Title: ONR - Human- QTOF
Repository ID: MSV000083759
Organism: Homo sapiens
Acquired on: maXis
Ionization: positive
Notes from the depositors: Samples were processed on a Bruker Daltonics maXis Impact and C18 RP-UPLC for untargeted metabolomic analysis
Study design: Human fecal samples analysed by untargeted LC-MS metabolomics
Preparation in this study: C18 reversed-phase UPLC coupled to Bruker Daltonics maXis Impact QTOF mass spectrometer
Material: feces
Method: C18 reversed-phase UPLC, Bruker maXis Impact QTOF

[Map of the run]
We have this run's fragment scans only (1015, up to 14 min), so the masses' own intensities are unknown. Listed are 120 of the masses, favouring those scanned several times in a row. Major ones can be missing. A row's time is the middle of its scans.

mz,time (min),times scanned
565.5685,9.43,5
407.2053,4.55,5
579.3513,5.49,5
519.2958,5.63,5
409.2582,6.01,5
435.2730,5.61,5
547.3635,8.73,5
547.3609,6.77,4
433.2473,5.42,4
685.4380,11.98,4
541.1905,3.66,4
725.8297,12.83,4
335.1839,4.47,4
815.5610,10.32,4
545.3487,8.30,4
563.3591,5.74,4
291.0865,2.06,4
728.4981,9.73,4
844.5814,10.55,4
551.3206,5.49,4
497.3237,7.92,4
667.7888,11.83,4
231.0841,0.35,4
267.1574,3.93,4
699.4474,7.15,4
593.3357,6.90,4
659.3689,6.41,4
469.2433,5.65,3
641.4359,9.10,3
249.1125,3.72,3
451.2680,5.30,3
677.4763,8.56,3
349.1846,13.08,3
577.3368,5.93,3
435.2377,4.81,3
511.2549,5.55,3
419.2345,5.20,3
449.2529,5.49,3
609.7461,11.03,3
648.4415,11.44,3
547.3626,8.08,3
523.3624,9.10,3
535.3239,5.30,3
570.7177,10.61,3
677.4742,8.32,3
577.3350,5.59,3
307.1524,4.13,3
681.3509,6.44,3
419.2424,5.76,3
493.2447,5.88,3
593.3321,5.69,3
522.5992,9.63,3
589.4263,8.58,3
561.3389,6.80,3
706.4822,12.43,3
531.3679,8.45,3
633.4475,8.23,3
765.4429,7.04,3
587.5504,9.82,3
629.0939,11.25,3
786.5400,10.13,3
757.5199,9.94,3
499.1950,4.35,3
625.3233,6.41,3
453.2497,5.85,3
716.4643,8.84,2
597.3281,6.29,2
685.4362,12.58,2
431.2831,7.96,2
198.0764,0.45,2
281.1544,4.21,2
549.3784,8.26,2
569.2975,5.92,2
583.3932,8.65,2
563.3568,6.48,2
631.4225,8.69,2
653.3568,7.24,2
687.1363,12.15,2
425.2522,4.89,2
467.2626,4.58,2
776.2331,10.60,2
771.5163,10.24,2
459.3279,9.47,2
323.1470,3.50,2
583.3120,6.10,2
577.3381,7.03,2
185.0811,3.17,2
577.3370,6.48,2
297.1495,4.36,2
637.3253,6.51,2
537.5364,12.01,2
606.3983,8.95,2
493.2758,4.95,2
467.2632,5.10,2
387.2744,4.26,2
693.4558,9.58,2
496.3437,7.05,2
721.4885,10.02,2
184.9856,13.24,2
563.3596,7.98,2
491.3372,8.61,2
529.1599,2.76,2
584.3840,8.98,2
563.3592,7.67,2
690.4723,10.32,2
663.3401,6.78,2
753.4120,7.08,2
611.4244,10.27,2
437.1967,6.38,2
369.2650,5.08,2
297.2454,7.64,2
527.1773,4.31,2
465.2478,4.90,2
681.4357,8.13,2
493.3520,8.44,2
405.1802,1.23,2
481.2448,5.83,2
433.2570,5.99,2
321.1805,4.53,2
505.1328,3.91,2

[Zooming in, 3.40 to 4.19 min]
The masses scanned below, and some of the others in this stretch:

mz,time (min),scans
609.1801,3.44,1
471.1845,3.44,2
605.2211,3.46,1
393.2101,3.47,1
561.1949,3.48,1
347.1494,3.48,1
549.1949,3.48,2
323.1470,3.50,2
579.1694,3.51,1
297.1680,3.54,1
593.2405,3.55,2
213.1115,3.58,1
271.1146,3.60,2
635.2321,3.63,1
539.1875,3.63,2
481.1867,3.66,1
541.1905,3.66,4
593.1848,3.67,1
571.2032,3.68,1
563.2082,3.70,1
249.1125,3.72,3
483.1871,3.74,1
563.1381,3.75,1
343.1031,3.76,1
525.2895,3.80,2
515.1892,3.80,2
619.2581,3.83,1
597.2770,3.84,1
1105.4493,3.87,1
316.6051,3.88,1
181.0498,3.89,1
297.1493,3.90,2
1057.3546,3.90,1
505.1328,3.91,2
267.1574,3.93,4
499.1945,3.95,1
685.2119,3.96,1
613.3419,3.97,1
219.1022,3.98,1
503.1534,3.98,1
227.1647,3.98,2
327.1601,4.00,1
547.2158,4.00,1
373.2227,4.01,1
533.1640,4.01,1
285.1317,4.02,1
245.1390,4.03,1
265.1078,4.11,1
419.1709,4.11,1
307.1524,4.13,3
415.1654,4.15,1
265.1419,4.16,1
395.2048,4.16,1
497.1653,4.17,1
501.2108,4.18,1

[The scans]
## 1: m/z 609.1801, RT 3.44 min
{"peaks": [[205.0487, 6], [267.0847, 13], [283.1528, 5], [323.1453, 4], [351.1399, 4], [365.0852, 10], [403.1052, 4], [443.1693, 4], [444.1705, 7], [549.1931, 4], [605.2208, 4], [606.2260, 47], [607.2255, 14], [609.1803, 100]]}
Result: Likely formula C26H34O15 ([M+Na]+, ion C26H34NaO15+).

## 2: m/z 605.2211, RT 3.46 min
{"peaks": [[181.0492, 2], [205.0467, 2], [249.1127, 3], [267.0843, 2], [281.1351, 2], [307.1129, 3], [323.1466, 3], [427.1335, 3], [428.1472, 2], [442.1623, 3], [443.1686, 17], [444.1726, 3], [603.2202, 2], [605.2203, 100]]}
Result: Likely formula C28H38O13 ([M+Na]+, ion C28H38NaO13+). Estimated probability 0.97.
Chance of each structure for C28H38O13 [M+Na]+:
  Lyoniresinol 9'-glucoside, COc1cc(C2c3c(cc(OC)c(O)c3OC)CC(CO)C2COC2OC(CO)C(O)C(O)C2O)cc(OC)c1O, p=21%
  5,5'-Dimethoxylariciresinol 4-O-glucoside, COc1cc(CC2COC(c3cc(OC)c(OC4OC(CO)C(O)C(O)C4O)c(OC)c3)C2CO)cc(OC)c1O, p=12%
  Tortoside B (Manglieside E), COc1cc(C2OCC(Cc3cc(OC)c(OC4OC(CO)C(O)C(O)C4O)c(OC)c3)C2CO)cc(OC)c1O, p=10%
  COc1cc(C2CC(CO)C(Cc3cc(OC)c(OC4OC(CO)C(O)C(O)C4O)c(OC)c3)O2)cc(OC)c1O, p=7%
  something else, p=50%

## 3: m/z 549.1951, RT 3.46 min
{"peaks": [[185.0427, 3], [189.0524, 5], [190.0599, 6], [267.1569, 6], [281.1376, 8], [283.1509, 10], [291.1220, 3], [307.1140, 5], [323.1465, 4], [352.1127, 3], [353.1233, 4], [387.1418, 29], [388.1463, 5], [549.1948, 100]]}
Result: Neutral losses: C6H10O5 to 387.1418. Best ion formula, uncertain: C25H34NaO12+. A better scan would help confirm this. Estimated probability 0.81.

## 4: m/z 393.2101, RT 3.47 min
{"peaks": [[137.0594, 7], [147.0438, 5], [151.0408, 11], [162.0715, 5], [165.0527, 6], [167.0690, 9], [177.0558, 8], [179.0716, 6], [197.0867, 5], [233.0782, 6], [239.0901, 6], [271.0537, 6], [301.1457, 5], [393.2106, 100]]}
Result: [M+Na]+ of C16H34O9, probably Octaethylene glycol, OCCOCCOCCOCCOCCOCCOCCOCCO. Another ion of the same compound would help confirm this. Estimated probability 0.81.

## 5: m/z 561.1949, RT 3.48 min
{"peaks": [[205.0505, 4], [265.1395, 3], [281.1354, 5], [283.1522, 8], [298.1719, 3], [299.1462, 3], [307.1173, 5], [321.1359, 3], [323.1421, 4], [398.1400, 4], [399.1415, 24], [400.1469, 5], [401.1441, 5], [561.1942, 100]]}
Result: Neutral losses: C6H10O5 to 399.1415. Best ion formula, uncertain: C26H34NaO12+. Estimated probability 0.55.

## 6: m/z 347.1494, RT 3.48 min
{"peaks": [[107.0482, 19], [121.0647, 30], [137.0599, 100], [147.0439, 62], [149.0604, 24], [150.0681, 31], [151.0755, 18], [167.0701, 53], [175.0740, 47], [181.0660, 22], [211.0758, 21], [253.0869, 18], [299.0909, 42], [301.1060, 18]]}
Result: Neutral losses: C2H6O to 301.1060. Likely formula C19H22O6 ([M+H]+, ion C19H23O6+). Estimated probability 0.72.
Chance of each structure for C19H22O6 [M+H]+:
  isotaxiresinol, COc1cc2c(cc1O)C(c1ccc(O)c(O)c1)C(CO)C(CO)C2, p=4%
  Taxiresinol, COc1cc(CC2COC(c3ccc(O)c(O)c3)C2CO)ccc1O, p=3%
  COc1ccc2c(c1O)COCC2c1cc(OC)c(OC)c(OC)c1, p=3%
  something else, p=90%

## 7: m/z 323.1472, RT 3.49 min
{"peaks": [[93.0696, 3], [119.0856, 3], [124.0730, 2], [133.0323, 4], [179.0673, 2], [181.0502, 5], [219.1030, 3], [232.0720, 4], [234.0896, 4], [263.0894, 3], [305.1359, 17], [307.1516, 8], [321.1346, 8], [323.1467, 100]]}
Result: Neutral losses: H2O to 305.1359. Best ion formula, uncertain: C15H24NaO6+. A better scan would help confirm this. Estimated probability 0.74.

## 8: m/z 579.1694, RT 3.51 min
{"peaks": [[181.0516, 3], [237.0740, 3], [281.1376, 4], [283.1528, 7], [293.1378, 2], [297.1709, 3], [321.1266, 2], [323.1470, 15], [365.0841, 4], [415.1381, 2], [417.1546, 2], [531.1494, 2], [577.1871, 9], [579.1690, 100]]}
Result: Likely formula C25H32O14 ([M+Na]+, ion C25H32NaO14+). Estimated probability 0.92. Likely class: Tannins.
Chance of each structure for C25H32O14 [M+Na]+:
  COc1cc(C(O)C(O)CO)ccc1OC1OC(COC(=O)c2cc(OC)c(O)c(OC)c2)C(O)C(O)C1O (in silico), p=18%
  something else, p=82%

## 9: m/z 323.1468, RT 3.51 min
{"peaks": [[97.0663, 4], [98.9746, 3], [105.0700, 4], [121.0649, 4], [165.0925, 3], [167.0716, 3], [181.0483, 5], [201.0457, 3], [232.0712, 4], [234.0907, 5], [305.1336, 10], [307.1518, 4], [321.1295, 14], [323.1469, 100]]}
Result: Best ion formula, uncertain: C15H24NaO6+. A better scan would help confirm this. Estimated probability 0.73.

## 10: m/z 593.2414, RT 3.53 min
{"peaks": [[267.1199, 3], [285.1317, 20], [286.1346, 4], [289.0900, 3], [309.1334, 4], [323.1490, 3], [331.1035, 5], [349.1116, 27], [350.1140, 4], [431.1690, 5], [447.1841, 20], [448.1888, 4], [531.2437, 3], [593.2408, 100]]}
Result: Neutral losses: C6H10O4 to 447.1841. Ranked ion formulas (unconfirmed): C33H37O10+, score 0.32. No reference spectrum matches.

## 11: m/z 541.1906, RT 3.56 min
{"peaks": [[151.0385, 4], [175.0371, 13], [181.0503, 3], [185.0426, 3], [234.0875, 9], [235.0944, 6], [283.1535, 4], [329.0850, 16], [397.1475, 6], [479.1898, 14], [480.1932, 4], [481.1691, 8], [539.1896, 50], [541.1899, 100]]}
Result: Neutral losses: C2H4O2 to 481.1691. Likely formula C23H34O13 ([M+Na]+, ion C23H34NaO13+). Estimated probability 0.99. Likely class: Saccharolipids.
Chance of each structure for C23H34O13 [M+Na]+:
  COc1cc(CCCO)cc(OC)c1OC1OC(COC(=O)CC(C)(O)CC(=O)O)C(O)C(O)C1O (in silico), p=15%
  something else, p=85%

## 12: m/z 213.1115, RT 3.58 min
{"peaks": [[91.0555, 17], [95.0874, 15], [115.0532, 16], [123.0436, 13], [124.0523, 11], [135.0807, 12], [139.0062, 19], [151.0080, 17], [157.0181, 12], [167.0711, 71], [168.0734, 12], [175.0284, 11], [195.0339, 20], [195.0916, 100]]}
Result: Neutral losses: C2H6O to 167.0711. Low-mass fragments fit 95.0874 C7H11+. No formula scored well. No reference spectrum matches.

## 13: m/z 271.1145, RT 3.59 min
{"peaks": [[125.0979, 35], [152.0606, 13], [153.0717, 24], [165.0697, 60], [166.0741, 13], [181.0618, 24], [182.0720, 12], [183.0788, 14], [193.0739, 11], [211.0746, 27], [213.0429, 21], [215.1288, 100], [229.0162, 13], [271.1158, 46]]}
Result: No formula scored well. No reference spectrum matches.

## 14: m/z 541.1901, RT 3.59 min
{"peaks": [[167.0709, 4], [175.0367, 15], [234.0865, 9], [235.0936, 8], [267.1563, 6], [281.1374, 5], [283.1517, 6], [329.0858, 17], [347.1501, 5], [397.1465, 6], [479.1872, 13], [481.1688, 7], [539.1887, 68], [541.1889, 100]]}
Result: Neutral losses: C2H4O2 to 481.1688. Likely formula C23H34O13 ([M+Na]+, ion C23H34NaO13+). Estimated probability 0.97. Likely class: Saccharolipids.
Chance of each structure for C23H34O13 [M+Na]+:
  COc1cc(CCCO)cc(OC)c1OC1OC(COC(=O)CC(C)(O)CC(=O)O)C(O)C(O)C1O (in silico), p=15%
  something else, p=85%

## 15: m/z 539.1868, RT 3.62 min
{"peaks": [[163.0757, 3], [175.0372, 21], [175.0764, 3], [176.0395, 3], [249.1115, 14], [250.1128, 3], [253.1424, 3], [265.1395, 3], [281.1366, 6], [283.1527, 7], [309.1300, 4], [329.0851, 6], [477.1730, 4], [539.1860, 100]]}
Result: Best ion formula, uncertain: C27H32NaO10+. A better scan would help confirm this. Estimated probability 0.71.

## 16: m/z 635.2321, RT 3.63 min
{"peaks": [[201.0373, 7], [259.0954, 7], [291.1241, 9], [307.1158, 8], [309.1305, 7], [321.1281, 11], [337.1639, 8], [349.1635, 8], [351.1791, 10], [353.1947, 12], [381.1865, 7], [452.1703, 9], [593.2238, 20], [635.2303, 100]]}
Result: Neutral losses: C2H2O to 593.2238. Ranked ion formulas (unconfirmed): C35H39O9S+, score 0.37. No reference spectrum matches.

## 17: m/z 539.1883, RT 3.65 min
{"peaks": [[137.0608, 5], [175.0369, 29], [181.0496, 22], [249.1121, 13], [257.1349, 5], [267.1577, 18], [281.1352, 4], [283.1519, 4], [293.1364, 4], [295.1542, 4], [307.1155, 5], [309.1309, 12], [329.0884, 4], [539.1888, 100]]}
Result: Best ion formula, uncertain: C27H32NaO10+. A better scan would help confirm this. Estimated probability 0.73.

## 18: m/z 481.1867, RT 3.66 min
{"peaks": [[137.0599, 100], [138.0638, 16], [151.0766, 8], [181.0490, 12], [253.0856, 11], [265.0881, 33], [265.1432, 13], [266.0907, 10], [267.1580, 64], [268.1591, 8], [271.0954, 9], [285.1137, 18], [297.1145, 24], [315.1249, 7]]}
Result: Ranked ion formulas (unconfirmed): C25H30NaO8+, score 0.10. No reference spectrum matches.

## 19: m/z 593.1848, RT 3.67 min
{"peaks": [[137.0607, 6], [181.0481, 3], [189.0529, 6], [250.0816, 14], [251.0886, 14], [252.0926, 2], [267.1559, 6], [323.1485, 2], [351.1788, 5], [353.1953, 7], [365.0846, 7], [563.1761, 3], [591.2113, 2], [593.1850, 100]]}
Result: Likely formula C26H34O14 ([M+Na]+, ion C26H34NaO14+). Estimated probability 0.96. Likely class: Tannins.
Chance of each structure for C26H34O14 [M+Na]+:
  COc1cc(C(=O)OCC2OC(Oc3c(OC)cc(CC(O)CO)cc3OC)C(O)C(O)C2O)cc(OC)c1O (in silico), p=20%
  something else, p=80%

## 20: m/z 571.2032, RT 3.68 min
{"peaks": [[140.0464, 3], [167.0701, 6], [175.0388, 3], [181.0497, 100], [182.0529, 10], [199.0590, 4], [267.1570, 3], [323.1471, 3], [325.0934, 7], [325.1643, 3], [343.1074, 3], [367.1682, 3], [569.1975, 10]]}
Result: Appears at about the same time as scan 19, and the two masses fit one molecule, C26H34O14, as [M+Na]+ there and [M+H]+ here. So this ion is probably C26H35O14+.

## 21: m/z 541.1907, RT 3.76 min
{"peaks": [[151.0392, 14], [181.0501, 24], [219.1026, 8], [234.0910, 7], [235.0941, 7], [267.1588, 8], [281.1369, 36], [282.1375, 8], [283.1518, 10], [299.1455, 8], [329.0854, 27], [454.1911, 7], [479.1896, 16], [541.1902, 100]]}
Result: Best ion formula, uncertain: C23H34NaO13+. A better scan would help confirm this. Estimated probability 0.88.

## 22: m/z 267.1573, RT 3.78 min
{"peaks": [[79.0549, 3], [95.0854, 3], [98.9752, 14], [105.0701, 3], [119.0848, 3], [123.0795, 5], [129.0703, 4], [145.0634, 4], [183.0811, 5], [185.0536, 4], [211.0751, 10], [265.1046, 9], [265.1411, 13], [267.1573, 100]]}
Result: Best ion formula, uncertain: C13H24NaO4+. A better scan would help confirm this.

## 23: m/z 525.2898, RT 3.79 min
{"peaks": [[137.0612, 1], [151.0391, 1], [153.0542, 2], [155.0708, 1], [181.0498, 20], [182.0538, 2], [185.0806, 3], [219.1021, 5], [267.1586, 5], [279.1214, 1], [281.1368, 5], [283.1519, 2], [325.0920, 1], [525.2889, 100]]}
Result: [M+Na]+ of C22H46O12, probably undecaethylene glycol, OCCOCCOCCOCCOCCOCCOCCOCCOCCOCCOCCO. Another ion of the same compound would help confirm this. Estimated probability 0.75.

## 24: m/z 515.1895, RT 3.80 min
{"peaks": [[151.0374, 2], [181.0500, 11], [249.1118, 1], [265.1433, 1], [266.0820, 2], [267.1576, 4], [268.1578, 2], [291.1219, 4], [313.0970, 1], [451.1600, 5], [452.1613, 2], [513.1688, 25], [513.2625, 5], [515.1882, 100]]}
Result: Ranked ion formulas (unconfirmed): C22H31N2O12+, score 0.11. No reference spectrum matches.

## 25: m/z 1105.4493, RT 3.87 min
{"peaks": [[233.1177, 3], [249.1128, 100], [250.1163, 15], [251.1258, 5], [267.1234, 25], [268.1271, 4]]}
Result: The ion is C54H73O24+. Estimated probability 0.98. Likely class: Lignan glycosides.

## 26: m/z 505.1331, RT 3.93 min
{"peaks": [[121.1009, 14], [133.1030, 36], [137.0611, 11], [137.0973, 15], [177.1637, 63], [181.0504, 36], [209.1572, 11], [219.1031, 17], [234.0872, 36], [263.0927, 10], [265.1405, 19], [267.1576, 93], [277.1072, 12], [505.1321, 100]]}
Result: The ion is C22H26NaO12+. Estimated probability 0.97. Likely class: Tannins. A better scan would help confirm this.

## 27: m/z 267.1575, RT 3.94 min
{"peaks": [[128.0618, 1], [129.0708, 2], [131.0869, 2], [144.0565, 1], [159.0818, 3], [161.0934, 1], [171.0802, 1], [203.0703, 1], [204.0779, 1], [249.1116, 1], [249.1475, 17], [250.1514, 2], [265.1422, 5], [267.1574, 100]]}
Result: Neutral losses: H2O to 249.1475. Likely formula C13H24O4 ([M+Na]+, ion C13H24NaO4+). Estimated probability 0.82.
Chance of each structure for C13H24O4 [M+Na]+:
  Brassylic acid, O=C(O)CCCCCCCCCCCC(=O)O, p=27%
  something else, p=73%

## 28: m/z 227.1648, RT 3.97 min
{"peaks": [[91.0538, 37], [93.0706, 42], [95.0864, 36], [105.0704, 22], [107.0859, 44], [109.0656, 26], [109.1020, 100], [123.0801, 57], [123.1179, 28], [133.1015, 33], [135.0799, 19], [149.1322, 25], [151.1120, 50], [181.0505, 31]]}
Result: Likely formula C13H22O3 ([M+H]+, ion C13H23O3+). Estimated probability 0.77.

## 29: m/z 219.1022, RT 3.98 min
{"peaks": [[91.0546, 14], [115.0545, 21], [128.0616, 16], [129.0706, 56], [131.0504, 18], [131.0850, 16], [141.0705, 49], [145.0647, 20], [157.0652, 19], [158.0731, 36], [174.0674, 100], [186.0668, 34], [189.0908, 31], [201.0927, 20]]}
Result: The ion is C13H15O3+. Estimated probability 1.00.

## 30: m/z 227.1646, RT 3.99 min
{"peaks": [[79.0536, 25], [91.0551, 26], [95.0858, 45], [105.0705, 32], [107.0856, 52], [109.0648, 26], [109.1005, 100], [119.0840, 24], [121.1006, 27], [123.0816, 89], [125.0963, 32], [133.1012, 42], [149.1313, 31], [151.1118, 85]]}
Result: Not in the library, but it fragments like ilicic acid (C=C(C(=O)O)C1CCC2(C)CCCC(C)(O)C2C1) offset by -26.0157 = -C2H2. Formula C13H22O3, [M+H]+. Treat the relationship as a lead only.

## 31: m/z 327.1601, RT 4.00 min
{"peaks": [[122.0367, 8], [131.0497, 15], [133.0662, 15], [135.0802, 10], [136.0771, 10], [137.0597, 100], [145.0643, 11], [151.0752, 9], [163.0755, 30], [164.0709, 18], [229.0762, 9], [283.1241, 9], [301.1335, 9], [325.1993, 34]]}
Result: The ion is C20H23O4+. Estimated probability 1.00.
Chance of each structure:
  Secoisolariciresinol, COc1cc(CC(CO)C(CO)Cc2ccc(O)c(OC)c2)ccc1O as [M+H-2H2O]+, p=26%
  CC=Cc1cc(OC)c2c(c1)C(C)C(c1ccc(O)c(OC)c1)O2 as [M+H]+, p=4%
  something else, p=70%

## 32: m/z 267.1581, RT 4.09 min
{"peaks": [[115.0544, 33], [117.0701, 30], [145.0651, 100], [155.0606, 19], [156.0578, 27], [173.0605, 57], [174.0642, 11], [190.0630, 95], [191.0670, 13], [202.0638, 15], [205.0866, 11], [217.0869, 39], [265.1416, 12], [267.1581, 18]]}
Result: Best ion formula, uncertain: C13H24NaO4+. A better scan would help confirm this. Some main peaks are unassigned, so the spectrum may be mixed.

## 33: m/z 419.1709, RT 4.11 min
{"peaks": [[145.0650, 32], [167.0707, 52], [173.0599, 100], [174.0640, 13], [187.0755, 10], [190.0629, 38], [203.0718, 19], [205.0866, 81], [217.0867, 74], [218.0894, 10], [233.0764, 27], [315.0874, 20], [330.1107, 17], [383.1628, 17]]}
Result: Formula C22H26O8, ion [M+H]+. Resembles syringaresinol (c1(O)c(OC)cc(C2OCC3C(c4cc(OC)c(O)c(OC)c4)OCC23)cc1OC) but not peak for peak; possibly an isomer. (Lignans, neolignans and related compounds > Furanoid lignans)

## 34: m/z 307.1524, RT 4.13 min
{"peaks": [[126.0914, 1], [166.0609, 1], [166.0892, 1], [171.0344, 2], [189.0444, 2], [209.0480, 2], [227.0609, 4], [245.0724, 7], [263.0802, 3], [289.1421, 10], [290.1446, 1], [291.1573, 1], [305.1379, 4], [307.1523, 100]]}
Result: Neutral losses: H2O to 289.1421. Likely formula C15H24O5 ([M+Na]+, ion C15H24NaO5+).

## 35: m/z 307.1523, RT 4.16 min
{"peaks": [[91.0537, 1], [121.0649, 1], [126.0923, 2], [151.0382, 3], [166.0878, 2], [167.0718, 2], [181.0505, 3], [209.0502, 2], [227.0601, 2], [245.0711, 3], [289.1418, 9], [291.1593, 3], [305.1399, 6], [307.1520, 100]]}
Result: Neutral losses: H2O to 289.1418. Best ion formula, uncertain: C15H24NaO5+. A better scan would help confirm this.

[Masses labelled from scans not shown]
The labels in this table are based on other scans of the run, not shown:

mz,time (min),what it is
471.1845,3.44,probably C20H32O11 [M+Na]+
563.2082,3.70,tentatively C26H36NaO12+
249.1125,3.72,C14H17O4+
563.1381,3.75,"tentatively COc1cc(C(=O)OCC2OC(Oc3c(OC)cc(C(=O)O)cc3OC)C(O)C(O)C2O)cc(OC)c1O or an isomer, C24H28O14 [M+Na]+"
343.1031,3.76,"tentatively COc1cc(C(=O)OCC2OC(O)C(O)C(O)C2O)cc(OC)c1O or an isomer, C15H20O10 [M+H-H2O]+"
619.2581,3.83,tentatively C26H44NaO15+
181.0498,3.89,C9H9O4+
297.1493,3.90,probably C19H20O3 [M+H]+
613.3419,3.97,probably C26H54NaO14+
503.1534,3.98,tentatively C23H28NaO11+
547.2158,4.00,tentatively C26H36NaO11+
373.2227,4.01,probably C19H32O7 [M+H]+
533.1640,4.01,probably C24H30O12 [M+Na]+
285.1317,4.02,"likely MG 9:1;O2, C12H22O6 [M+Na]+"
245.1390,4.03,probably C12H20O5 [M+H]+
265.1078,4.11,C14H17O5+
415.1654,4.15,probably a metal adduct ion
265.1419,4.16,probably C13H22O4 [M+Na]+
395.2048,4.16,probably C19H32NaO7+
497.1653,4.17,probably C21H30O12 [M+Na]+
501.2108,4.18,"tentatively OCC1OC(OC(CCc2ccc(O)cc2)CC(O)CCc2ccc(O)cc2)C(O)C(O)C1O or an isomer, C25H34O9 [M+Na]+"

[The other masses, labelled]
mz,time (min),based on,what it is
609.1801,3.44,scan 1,probably C26H34O15 [M+Na]+
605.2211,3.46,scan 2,probably C28H38O13 [M+Na]+
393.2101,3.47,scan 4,"likely Octaethylene glycol, C16H34O9 [M+Na]+, usually a lab contaminant"
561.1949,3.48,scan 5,tentatively C26H34NaO12+
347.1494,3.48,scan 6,probably C19H22O6 [M+H]+
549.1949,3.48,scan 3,tentatively C25H34NaO12+
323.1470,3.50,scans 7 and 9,tentatively C15H24NaO6+
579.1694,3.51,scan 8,probably C25H32O14 [M+Na]+
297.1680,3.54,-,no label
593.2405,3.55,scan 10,no label
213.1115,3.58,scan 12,no label
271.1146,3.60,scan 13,no label
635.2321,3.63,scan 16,no label
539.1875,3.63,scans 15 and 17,tentatively C27H32NaO10+
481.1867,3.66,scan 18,no label
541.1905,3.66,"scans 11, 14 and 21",probably C23H34O13 [M+Na]+
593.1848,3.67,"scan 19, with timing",probably [M+Na]+ of the molecule that gives 571.2032 (C26H34O14)
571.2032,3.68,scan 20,probably C26H34O14 [M+H]+
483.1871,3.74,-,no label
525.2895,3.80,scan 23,"likely undecaethylene glycol, C22H46O12 [M+Na]+, usually a lab contaminant"
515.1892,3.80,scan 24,no label
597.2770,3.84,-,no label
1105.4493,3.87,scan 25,C54H73O24+
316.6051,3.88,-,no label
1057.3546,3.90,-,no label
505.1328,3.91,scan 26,probably C22H26NaO12+
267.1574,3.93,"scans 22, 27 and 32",probably C13H24O4 [M+Na]+
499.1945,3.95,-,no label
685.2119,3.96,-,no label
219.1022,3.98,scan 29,C13H15O3+
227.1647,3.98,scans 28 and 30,probably C13H22O3 [M+H]+
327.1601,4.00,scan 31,C20H23O4+
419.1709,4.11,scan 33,"tentatively syringaresinol or an isomer, C22H26O8 [M+H]+"
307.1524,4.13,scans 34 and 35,probably C15H24O5 [M+Na]+

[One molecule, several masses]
- At 3.68 min, 2 masses probably come from one molecule, C26H34O14: 571.2032 [M+H]+ and 593.1848 [M+Na]+.